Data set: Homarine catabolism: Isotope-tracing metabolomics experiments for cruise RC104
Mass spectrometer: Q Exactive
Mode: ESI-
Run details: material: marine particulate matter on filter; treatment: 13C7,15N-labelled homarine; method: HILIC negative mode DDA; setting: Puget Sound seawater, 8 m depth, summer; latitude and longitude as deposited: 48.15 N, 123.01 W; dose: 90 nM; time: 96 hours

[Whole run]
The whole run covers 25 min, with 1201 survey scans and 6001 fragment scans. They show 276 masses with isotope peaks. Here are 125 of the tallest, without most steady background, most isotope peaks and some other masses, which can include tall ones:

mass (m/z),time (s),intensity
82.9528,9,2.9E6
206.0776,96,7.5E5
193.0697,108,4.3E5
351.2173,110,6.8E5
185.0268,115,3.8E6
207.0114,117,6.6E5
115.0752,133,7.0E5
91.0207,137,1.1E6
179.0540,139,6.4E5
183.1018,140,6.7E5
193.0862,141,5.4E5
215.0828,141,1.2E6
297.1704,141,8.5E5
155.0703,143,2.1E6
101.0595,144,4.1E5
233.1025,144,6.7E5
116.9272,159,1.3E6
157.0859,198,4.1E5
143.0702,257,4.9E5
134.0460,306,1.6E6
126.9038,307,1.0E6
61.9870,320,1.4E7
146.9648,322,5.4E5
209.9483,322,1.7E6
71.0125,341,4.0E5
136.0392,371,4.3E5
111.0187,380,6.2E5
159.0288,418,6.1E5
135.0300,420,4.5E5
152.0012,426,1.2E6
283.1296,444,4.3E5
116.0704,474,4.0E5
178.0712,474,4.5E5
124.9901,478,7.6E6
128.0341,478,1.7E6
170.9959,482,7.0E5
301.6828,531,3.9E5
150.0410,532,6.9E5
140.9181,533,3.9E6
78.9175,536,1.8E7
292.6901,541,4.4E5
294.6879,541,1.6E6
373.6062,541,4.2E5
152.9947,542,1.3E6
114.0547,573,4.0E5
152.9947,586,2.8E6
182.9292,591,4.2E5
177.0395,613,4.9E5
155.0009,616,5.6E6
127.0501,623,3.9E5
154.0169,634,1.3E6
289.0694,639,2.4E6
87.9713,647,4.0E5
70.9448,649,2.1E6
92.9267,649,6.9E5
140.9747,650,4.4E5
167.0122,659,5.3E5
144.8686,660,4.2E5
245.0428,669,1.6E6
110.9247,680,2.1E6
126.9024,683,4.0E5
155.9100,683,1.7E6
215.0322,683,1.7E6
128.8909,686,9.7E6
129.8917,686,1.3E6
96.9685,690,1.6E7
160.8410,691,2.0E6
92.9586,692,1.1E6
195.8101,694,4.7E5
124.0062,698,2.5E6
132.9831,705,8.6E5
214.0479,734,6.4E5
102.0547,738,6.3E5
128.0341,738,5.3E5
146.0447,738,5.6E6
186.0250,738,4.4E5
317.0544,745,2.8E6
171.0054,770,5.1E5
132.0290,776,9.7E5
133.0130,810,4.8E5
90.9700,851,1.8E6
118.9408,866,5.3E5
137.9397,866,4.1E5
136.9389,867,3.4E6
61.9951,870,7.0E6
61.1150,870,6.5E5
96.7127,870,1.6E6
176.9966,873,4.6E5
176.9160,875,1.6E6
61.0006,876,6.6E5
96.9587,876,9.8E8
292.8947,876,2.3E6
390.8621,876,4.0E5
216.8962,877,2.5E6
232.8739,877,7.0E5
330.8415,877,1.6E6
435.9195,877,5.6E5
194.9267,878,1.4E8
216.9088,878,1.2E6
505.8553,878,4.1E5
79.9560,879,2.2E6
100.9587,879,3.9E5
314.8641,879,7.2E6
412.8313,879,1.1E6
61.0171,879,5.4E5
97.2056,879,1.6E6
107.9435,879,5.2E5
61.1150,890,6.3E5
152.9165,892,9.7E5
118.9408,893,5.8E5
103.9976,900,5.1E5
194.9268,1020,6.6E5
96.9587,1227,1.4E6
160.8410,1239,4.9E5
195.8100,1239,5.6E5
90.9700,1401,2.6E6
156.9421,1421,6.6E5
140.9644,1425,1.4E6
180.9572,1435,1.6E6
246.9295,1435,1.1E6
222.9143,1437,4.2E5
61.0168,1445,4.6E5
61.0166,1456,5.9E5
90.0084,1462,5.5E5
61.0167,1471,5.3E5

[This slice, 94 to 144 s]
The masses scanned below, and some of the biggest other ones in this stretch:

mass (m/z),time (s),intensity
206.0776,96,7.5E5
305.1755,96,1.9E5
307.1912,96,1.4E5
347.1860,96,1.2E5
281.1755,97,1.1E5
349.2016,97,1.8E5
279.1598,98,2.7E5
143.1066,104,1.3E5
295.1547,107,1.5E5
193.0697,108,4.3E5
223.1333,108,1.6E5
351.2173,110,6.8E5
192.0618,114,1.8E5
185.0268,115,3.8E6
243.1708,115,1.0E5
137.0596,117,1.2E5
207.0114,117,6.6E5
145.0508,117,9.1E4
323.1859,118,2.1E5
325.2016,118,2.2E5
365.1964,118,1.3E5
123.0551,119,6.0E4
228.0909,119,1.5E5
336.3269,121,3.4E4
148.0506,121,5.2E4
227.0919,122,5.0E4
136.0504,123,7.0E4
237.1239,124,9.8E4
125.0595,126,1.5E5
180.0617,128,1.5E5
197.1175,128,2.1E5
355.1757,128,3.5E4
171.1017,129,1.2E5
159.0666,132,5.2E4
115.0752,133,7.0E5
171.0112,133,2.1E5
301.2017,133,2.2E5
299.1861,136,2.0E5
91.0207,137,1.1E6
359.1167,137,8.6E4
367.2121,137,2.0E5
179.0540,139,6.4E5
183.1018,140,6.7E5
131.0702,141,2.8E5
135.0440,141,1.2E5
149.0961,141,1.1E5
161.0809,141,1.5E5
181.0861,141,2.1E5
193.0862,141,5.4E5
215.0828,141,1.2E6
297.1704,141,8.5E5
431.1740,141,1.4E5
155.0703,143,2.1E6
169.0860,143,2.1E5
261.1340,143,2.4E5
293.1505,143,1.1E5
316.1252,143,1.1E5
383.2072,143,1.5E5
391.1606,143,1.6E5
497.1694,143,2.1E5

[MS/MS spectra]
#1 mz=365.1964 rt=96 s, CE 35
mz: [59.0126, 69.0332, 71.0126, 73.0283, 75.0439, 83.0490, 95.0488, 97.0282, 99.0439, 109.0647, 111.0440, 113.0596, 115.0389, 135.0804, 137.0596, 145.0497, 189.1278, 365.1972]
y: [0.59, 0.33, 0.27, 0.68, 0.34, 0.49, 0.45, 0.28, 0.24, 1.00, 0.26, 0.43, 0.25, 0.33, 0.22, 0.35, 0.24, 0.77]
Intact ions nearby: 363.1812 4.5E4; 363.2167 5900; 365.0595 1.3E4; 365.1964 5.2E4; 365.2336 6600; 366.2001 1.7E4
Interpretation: Ion formula C20H29O6-; adduct and structure open. This scan alone may not settle the call.

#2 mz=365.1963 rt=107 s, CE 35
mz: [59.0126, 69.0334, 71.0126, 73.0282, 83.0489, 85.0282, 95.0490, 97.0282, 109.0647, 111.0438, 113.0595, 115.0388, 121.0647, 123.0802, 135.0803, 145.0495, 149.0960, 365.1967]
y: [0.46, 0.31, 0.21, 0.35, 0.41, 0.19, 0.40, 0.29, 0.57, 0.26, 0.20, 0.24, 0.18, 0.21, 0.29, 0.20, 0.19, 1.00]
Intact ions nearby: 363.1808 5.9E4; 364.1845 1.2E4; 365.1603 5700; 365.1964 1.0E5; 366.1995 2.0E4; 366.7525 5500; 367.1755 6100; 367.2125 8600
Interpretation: Ion formula C20H29O6-; adduct and structure open. This scan alone may not settle the call.

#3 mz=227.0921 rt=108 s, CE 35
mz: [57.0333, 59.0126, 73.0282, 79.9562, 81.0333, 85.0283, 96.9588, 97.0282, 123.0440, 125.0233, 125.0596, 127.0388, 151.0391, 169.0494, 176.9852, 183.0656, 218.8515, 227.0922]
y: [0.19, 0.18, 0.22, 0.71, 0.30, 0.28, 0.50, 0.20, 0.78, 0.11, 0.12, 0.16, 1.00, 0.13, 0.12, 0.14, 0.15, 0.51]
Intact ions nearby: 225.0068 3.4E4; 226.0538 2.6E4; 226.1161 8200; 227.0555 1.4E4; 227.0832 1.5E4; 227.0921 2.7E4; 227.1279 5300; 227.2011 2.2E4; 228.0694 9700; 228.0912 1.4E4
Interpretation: Best ion formula, uncertain: C11H15O5-. Another ion of the same compound would help confirm this. The spectrum may be mixed.

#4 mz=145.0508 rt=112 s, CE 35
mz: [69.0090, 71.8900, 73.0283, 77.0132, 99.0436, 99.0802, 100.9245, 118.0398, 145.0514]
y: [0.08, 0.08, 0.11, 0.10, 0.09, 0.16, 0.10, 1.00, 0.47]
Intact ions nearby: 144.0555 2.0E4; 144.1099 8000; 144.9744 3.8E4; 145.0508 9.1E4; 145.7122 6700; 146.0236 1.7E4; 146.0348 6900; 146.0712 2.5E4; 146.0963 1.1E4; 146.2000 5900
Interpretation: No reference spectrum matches. Formula: undetermined. Losses from the precursor: HCN to 118.0398. Small ions: 69.0090 C2HN2O-.

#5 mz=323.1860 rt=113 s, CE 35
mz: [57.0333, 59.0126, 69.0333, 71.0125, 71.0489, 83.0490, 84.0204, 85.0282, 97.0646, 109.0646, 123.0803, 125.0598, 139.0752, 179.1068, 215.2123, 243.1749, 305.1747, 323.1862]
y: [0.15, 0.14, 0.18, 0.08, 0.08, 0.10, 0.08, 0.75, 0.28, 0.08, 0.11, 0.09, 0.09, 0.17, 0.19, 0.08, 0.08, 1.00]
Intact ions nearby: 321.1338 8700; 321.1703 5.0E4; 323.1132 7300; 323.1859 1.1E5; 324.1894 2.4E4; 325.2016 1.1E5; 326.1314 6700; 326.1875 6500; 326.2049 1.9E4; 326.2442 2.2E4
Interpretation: Best ion formula, uncertain: C18H27O5-. This scan alone may not settle the call.

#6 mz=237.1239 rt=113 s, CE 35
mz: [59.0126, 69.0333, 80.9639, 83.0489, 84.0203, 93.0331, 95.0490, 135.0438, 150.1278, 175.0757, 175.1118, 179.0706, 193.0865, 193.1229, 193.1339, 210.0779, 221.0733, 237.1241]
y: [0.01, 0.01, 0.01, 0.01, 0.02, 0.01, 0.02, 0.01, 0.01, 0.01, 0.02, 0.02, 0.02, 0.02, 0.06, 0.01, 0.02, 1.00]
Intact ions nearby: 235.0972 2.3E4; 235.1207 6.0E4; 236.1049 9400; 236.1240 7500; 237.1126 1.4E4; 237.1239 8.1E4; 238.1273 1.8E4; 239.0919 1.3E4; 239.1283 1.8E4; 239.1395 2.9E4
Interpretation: Ion formula C12H17N2O3-; adduct and structure open. This scan alone may not settle the call.

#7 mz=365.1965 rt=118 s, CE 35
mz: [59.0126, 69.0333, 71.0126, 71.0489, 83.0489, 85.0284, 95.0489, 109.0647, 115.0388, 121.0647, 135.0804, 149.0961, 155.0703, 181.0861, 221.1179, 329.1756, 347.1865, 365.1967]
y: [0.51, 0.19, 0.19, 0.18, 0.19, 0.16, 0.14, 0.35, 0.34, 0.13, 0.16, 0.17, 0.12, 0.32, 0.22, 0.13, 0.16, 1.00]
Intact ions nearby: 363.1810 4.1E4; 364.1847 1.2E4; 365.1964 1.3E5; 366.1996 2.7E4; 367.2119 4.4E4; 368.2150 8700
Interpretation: Ion formula C20H29O6-; adduct and structure open. This scan alone may not settle the call.

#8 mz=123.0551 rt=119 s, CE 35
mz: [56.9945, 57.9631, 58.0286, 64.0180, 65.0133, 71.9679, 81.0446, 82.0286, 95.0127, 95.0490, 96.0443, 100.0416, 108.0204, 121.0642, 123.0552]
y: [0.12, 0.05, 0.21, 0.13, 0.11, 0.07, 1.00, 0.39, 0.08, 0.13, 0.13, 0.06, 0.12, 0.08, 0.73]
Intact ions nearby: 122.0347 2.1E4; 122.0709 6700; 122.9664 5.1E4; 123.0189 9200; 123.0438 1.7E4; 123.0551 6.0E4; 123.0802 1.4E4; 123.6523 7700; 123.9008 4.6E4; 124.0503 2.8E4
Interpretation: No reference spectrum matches. Formula: undetermined. Losses from the precursor: C2H2O to 81.0446. The spectrum may be mixed.

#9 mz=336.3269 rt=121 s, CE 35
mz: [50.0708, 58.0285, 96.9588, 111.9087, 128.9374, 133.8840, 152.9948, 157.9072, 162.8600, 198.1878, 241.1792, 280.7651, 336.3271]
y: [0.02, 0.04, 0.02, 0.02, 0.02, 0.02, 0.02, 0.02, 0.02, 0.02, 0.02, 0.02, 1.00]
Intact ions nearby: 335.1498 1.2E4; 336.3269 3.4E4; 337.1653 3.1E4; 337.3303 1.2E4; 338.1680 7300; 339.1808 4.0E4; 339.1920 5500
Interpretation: Best ion formula, uncertain: C22H42NO-. This scan alone may not settle the call.

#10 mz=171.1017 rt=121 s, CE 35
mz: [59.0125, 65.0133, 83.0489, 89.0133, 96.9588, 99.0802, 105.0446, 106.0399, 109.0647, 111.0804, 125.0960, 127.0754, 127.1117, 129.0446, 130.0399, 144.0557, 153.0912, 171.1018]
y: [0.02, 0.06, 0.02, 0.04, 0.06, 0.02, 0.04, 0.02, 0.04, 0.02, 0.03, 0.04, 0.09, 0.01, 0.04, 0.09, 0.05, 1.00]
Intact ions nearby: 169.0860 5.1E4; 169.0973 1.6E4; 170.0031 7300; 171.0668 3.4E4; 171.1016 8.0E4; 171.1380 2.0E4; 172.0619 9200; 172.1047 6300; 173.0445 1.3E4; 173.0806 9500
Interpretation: Ion formula C9H15O3-; adduct and structure open. This scan alone may not settle the call.

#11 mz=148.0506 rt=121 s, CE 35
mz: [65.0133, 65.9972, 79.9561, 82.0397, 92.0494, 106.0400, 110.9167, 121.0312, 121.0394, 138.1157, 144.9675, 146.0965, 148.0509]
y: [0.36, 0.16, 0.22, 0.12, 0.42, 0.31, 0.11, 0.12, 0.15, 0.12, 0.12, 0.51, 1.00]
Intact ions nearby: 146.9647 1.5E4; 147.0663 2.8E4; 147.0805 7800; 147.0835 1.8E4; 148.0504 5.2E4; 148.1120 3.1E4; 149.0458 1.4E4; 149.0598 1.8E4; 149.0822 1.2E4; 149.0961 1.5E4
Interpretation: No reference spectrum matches. Formula: undetermined. Losses from the precursor: HCN to 121.0394, C2H2O to 106.0400.

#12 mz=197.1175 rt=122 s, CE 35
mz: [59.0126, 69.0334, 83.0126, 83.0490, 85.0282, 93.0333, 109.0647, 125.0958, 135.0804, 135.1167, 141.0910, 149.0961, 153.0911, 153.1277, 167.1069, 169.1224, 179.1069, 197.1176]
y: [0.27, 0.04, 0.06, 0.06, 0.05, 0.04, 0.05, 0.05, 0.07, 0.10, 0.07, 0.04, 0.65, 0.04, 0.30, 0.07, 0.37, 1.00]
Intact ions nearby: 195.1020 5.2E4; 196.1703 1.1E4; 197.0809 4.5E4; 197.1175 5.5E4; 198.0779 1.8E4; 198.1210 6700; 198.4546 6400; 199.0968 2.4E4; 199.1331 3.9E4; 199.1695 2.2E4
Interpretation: Best ion formula, uncertain: C11H17O3-. May be an in-source fragment.

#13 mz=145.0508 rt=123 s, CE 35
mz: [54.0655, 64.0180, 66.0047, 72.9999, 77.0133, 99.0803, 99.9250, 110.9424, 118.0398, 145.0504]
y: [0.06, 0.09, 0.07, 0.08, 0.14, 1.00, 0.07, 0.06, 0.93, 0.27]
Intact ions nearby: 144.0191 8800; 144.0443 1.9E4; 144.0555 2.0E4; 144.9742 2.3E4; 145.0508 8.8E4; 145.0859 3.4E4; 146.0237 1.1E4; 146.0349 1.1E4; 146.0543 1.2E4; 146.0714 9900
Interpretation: Ion formula C6H9O4-; adduct and structure open. This scan alone may not settle the call. Much of the strong signal is not assigned to this ion.

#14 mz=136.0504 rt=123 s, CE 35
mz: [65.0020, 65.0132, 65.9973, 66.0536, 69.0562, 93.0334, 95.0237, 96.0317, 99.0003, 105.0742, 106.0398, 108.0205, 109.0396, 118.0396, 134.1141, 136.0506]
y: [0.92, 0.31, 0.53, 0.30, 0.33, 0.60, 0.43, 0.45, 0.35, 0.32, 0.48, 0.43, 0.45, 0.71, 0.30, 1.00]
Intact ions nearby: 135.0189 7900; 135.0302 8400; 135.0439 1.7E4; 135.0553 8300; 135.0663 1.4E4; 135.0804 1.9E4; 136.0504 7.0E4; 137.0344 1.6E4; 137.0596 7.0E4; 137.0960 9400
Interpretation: Best ion formula, uncertain: C6H6N3O-. This scan alone may not settle the call.

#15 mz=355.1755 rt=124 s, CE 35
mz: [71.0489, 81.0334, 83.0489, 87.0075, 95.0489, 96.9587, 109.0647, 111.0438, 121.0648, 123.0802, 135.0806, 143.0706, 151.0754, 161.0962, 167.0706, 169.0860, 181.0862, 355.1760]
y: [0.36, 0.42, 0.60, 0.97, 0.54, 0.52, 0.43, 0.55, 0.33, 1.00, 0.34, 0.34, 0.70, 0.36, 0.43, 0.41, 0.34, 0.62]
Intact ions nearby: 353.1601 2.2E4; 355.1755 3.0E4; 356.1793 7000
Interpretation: Best ion formula, uncertain: C18H27O7-. Another ion of the same compound would help confirm this.

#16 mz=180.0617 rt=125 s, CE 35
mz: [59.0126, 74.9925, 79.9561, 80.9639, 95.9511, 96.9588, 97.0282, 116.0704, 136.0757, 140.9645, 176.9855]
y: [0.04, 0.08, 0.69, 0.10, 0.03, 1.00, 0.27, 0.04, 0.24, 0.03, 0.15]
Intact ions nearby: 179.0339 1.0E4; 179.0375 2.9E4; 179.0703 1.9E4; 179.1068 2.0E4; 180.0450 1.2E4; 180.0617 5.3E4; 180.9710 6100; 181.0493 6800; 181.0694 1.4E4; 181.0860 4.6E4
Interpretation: Likely multiply charged ion. Another ion of the same compound would help confirm this.

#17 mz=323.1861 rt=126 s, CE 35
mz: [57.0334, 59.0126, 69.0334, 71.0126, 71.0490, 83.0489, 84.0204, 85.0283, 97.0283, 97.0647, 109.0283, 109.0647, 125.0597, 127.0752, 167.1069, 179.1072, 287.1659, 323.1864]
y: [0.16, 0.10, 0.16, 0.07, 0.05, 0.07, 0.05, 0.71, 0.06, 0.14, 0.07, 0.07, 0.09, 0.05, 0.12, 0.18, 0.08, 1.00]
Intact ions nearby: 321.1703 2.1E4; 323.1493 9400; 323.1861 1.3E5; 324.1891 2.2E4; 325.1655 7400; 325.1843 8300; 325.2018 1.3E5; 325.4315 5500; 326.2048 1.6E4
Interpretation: Best ion formula, uncertain: C18H27O5-. Another ion of the same compound would help confirm this.

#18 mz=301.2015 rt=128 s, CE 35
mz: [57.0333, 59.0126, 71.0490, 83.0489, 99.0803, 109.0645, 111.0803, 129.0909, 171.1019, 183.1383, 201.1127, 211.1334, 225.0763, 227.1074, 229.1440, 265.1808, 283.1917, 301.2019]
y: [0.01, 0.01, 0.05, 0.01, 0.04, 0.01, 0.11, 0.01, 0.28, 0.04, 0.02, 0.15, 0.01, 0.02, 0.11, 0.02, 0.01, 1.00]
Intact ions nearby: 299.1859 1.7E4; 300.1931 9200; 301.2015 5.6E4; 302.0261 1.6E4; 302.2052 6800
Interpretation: Ion formula C16H29O5-; adduct and structure open.

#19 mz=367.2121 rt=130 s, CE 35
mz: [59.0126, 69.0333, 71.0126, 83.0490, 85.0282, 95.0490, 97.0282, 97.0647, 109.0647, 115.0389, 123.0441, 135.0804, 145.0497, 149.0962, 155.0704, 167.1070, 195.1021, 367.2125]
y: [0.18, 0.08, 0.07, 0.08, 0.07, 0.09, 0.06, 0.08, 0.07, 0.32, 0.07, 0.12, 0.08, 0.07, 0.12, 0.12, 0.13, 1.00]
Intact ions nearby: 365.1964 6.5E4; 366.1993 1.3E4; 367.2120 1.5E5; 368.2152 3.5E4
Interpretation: Best ion formula, uncertain: C20H31O6-. This scan alone may not settle the call.

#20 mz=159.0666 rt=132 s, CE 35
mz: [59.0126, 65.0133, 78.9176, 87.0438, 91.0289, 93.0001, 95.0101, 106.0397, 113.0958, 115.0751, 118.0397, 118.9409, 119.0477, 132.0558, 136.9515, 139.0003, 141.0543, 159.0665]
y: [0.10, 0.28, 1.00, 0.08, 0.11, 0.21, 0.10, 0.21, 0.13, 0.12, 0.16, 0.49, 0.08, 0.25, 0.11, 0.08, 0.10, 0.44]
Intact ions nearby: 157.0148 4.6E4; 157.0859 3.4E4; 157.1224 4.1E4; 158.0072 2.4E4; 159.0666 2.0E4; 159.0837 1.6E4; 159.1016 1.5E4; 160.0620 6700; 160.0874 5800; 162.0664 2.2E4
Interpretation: Best ion formula, uncertain: C8H7N4-. This scan alone may not settle the call. The spectrum may be mixed.

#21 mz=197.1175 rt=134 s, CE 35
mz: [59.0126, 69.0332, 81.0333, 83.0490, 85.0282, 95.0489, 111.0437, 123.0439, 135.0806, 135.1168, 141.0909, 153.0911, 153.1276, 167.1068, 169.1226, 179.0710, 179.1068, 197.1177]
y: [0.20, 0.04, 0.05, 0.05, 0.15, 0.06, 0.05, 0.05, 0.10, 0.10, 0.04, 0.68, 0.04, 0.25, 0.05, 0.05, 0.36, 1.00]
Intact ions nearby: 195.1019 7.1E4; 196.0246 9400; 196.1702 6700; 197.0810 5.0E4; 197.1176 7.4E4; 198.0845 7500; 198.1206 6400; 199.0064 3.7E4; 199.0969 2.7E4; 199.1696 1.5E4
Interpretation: Best ion formula, uncertain: C11H17O3-. May be an in-source fragment.

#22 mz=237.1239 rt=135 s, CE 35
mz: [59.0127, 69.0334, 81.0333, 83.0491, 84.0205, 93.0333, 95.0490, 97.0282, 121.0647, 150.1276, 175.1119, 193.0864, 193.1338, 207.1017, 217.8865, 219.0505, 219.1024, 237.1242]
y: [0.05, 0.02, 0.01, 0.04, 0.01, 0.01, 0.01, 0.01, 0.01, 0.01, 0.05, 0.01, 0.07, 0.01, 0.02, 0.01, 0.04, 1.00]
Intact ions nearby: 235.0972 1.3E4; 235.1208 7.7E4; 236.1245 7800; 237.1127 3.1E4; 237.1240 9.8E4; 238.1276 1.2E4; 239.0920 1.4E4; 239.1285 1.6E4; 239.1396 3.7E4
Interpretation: Ion formula C12H17N2O3-; adduct and structure open. This scan alone may not settle the call.

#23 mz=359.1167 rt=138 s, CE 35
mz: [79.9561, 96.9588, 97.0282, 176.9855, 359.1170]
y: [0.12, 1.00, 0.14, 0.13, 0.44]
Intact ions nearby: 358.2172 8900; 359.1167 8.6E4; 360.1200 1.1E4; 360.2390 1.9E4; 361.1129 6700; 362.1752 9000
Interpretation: Best ion formula, uncertain: C16H23O7S-.

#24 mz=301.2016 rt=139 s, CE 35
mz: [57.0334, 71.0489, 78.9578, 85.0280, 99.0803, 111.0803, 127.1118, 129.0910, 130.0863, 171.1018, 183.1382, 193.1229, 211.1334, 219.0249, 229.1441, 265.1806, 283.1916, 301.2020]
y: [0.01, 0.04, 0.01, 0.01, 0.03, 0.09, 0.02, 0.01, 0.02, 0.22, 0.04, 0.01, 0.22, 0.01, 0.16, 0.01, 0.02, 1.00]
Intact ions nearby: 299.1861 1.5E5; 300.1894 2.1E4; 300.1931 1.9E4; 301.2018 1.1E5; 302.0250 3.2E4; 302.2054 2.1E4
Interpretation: A weak lead: FA 16:1;O3, C16H30O5, [M-H]-.

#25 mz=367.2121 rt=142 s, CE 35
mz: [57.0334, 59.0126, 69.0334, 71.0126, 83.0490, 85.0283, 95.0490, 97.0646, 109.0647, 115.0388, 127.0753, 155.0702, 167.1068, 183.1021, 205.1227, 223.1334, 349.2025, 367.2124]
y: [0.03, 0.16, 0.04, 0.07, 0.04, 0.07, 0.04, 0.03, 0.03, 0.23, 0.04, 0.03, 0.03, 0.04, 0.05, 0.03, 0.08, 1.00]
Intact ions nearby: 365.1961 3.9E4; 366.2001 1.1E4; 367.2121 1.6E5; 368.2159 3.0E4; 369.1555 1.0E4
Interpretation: Best ion formula, uncertain: C20H31O6-. This scan alone may not settle the call.

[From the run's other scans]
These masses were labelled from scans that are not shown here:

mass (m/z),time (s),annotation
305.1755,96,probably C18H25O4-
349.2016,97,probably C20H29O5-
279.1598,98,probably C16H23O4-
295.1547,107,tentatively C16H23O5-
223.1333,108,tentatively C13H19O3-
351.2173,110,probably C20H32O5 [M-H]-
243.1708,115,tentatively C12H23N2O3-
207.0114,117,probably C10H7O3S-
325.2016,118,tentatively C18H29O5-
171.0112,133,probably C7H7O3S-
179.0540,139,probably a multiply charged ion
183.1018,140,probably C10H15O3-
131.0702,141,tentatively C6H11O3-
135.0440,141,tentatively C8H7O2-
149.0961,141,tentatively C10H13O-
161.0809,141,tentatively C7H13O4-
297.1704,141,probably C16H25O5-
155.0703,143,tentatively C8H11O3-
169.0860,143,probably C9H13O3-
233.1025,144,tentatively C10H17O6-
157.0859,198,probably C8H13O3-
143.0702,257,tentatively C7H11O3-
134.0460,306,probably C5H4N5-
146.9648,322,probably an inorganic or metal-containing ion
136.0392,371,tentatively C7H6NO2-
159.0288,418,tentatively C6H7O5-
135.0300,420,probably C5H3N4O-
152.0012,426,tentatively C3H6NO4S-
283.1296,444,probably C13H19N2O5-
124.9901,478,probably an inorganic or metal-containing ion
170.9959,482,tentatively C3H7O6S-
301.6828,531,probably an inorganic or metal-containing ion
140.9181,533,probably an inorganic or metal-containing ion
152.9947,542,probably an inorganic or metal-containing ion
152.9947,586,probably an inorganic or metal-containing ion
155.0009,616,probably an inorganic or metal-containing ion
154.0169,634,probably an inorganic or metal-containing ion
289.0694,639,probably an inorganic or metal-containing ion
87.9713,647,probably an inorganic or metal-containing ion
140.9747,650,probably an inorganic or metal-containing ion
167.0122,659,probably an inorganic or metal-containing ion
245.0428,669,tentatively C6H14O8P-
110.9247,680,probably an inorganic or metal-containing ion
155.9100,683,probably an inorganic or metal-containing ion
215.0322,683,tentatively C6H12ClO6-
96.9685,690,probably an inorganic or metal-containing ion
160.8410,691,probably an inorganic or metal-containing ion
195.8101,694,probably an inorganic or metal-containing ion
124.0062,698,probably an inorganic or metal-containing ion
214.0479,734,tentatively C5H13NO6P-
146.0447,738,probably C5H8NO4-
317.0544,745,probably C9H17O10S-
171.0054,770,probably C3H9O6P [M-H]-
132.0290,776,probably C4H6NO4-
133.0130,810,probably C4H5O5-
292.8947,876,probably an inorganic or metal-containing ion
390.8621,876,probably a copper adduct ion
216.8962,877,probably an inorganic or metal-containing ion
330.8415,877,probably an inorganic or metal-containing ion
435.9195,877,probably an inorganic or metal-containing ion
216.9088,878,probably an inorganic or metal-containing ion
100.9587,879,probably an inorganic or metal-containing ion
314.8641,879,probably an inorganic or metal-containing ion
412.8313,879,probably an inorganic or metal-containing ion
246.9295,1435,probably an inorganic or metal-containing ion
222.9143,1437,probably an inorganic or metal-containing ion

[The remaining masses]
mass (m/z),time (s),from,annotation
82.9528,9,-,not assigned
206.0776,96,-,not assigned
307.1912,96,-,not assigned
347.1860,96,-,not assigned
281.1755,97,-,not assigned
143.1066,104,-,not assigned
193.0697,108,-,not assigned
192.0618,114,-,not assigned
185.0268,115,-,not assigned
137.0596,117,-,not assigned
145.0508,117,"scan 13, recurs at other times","probably C6H9O4- (the spectrum may be mixed) (perhaps background, or a peak's tail)"
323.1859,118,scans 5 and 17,tentatively C18H27O5-
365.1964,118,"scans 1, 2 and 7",probably C20H29O6-
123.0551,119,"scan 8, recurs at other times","not assigned (perhaps background, or a peak's tail)"
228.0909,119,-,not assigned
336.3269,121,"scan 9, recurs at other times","tentatively C22H42NO- (perhaps background, or a peak's tail)"
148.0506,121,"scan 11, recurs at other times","not assigned (perhaps background, or a peak's tail)"
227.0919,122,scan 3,tentatively C11H15O5- (the spectrum may be mixed)
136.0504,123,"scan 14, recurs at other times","tentatively C6H6N3O- (perhaps background, or a peak's tail)"
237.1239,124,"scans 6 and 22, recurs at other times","probably C12H17N2O3- (perhaps background, or a peak's tail)"
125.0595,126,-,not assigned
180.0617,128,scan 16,probably a multiply charged ion
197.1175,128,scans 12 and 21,tentatively C11H17O3-
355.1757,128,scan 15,tentatively C18H27O7-
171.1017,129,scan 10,probably C9H15O3-
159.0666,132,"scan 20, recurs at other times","tentatively C8H7N4- (the spectrum may be mixed) (perhaps background, or a peak's tail)"
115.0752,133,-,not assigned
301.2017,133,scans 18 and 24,"tentatively FA 16:1;O3, C16H30O5 [M-H]-"
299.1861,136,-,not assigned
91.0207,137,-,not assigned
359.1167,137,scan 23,tentatively C16H23O7S-
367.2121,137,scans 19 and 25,tentatively C20H31O6-
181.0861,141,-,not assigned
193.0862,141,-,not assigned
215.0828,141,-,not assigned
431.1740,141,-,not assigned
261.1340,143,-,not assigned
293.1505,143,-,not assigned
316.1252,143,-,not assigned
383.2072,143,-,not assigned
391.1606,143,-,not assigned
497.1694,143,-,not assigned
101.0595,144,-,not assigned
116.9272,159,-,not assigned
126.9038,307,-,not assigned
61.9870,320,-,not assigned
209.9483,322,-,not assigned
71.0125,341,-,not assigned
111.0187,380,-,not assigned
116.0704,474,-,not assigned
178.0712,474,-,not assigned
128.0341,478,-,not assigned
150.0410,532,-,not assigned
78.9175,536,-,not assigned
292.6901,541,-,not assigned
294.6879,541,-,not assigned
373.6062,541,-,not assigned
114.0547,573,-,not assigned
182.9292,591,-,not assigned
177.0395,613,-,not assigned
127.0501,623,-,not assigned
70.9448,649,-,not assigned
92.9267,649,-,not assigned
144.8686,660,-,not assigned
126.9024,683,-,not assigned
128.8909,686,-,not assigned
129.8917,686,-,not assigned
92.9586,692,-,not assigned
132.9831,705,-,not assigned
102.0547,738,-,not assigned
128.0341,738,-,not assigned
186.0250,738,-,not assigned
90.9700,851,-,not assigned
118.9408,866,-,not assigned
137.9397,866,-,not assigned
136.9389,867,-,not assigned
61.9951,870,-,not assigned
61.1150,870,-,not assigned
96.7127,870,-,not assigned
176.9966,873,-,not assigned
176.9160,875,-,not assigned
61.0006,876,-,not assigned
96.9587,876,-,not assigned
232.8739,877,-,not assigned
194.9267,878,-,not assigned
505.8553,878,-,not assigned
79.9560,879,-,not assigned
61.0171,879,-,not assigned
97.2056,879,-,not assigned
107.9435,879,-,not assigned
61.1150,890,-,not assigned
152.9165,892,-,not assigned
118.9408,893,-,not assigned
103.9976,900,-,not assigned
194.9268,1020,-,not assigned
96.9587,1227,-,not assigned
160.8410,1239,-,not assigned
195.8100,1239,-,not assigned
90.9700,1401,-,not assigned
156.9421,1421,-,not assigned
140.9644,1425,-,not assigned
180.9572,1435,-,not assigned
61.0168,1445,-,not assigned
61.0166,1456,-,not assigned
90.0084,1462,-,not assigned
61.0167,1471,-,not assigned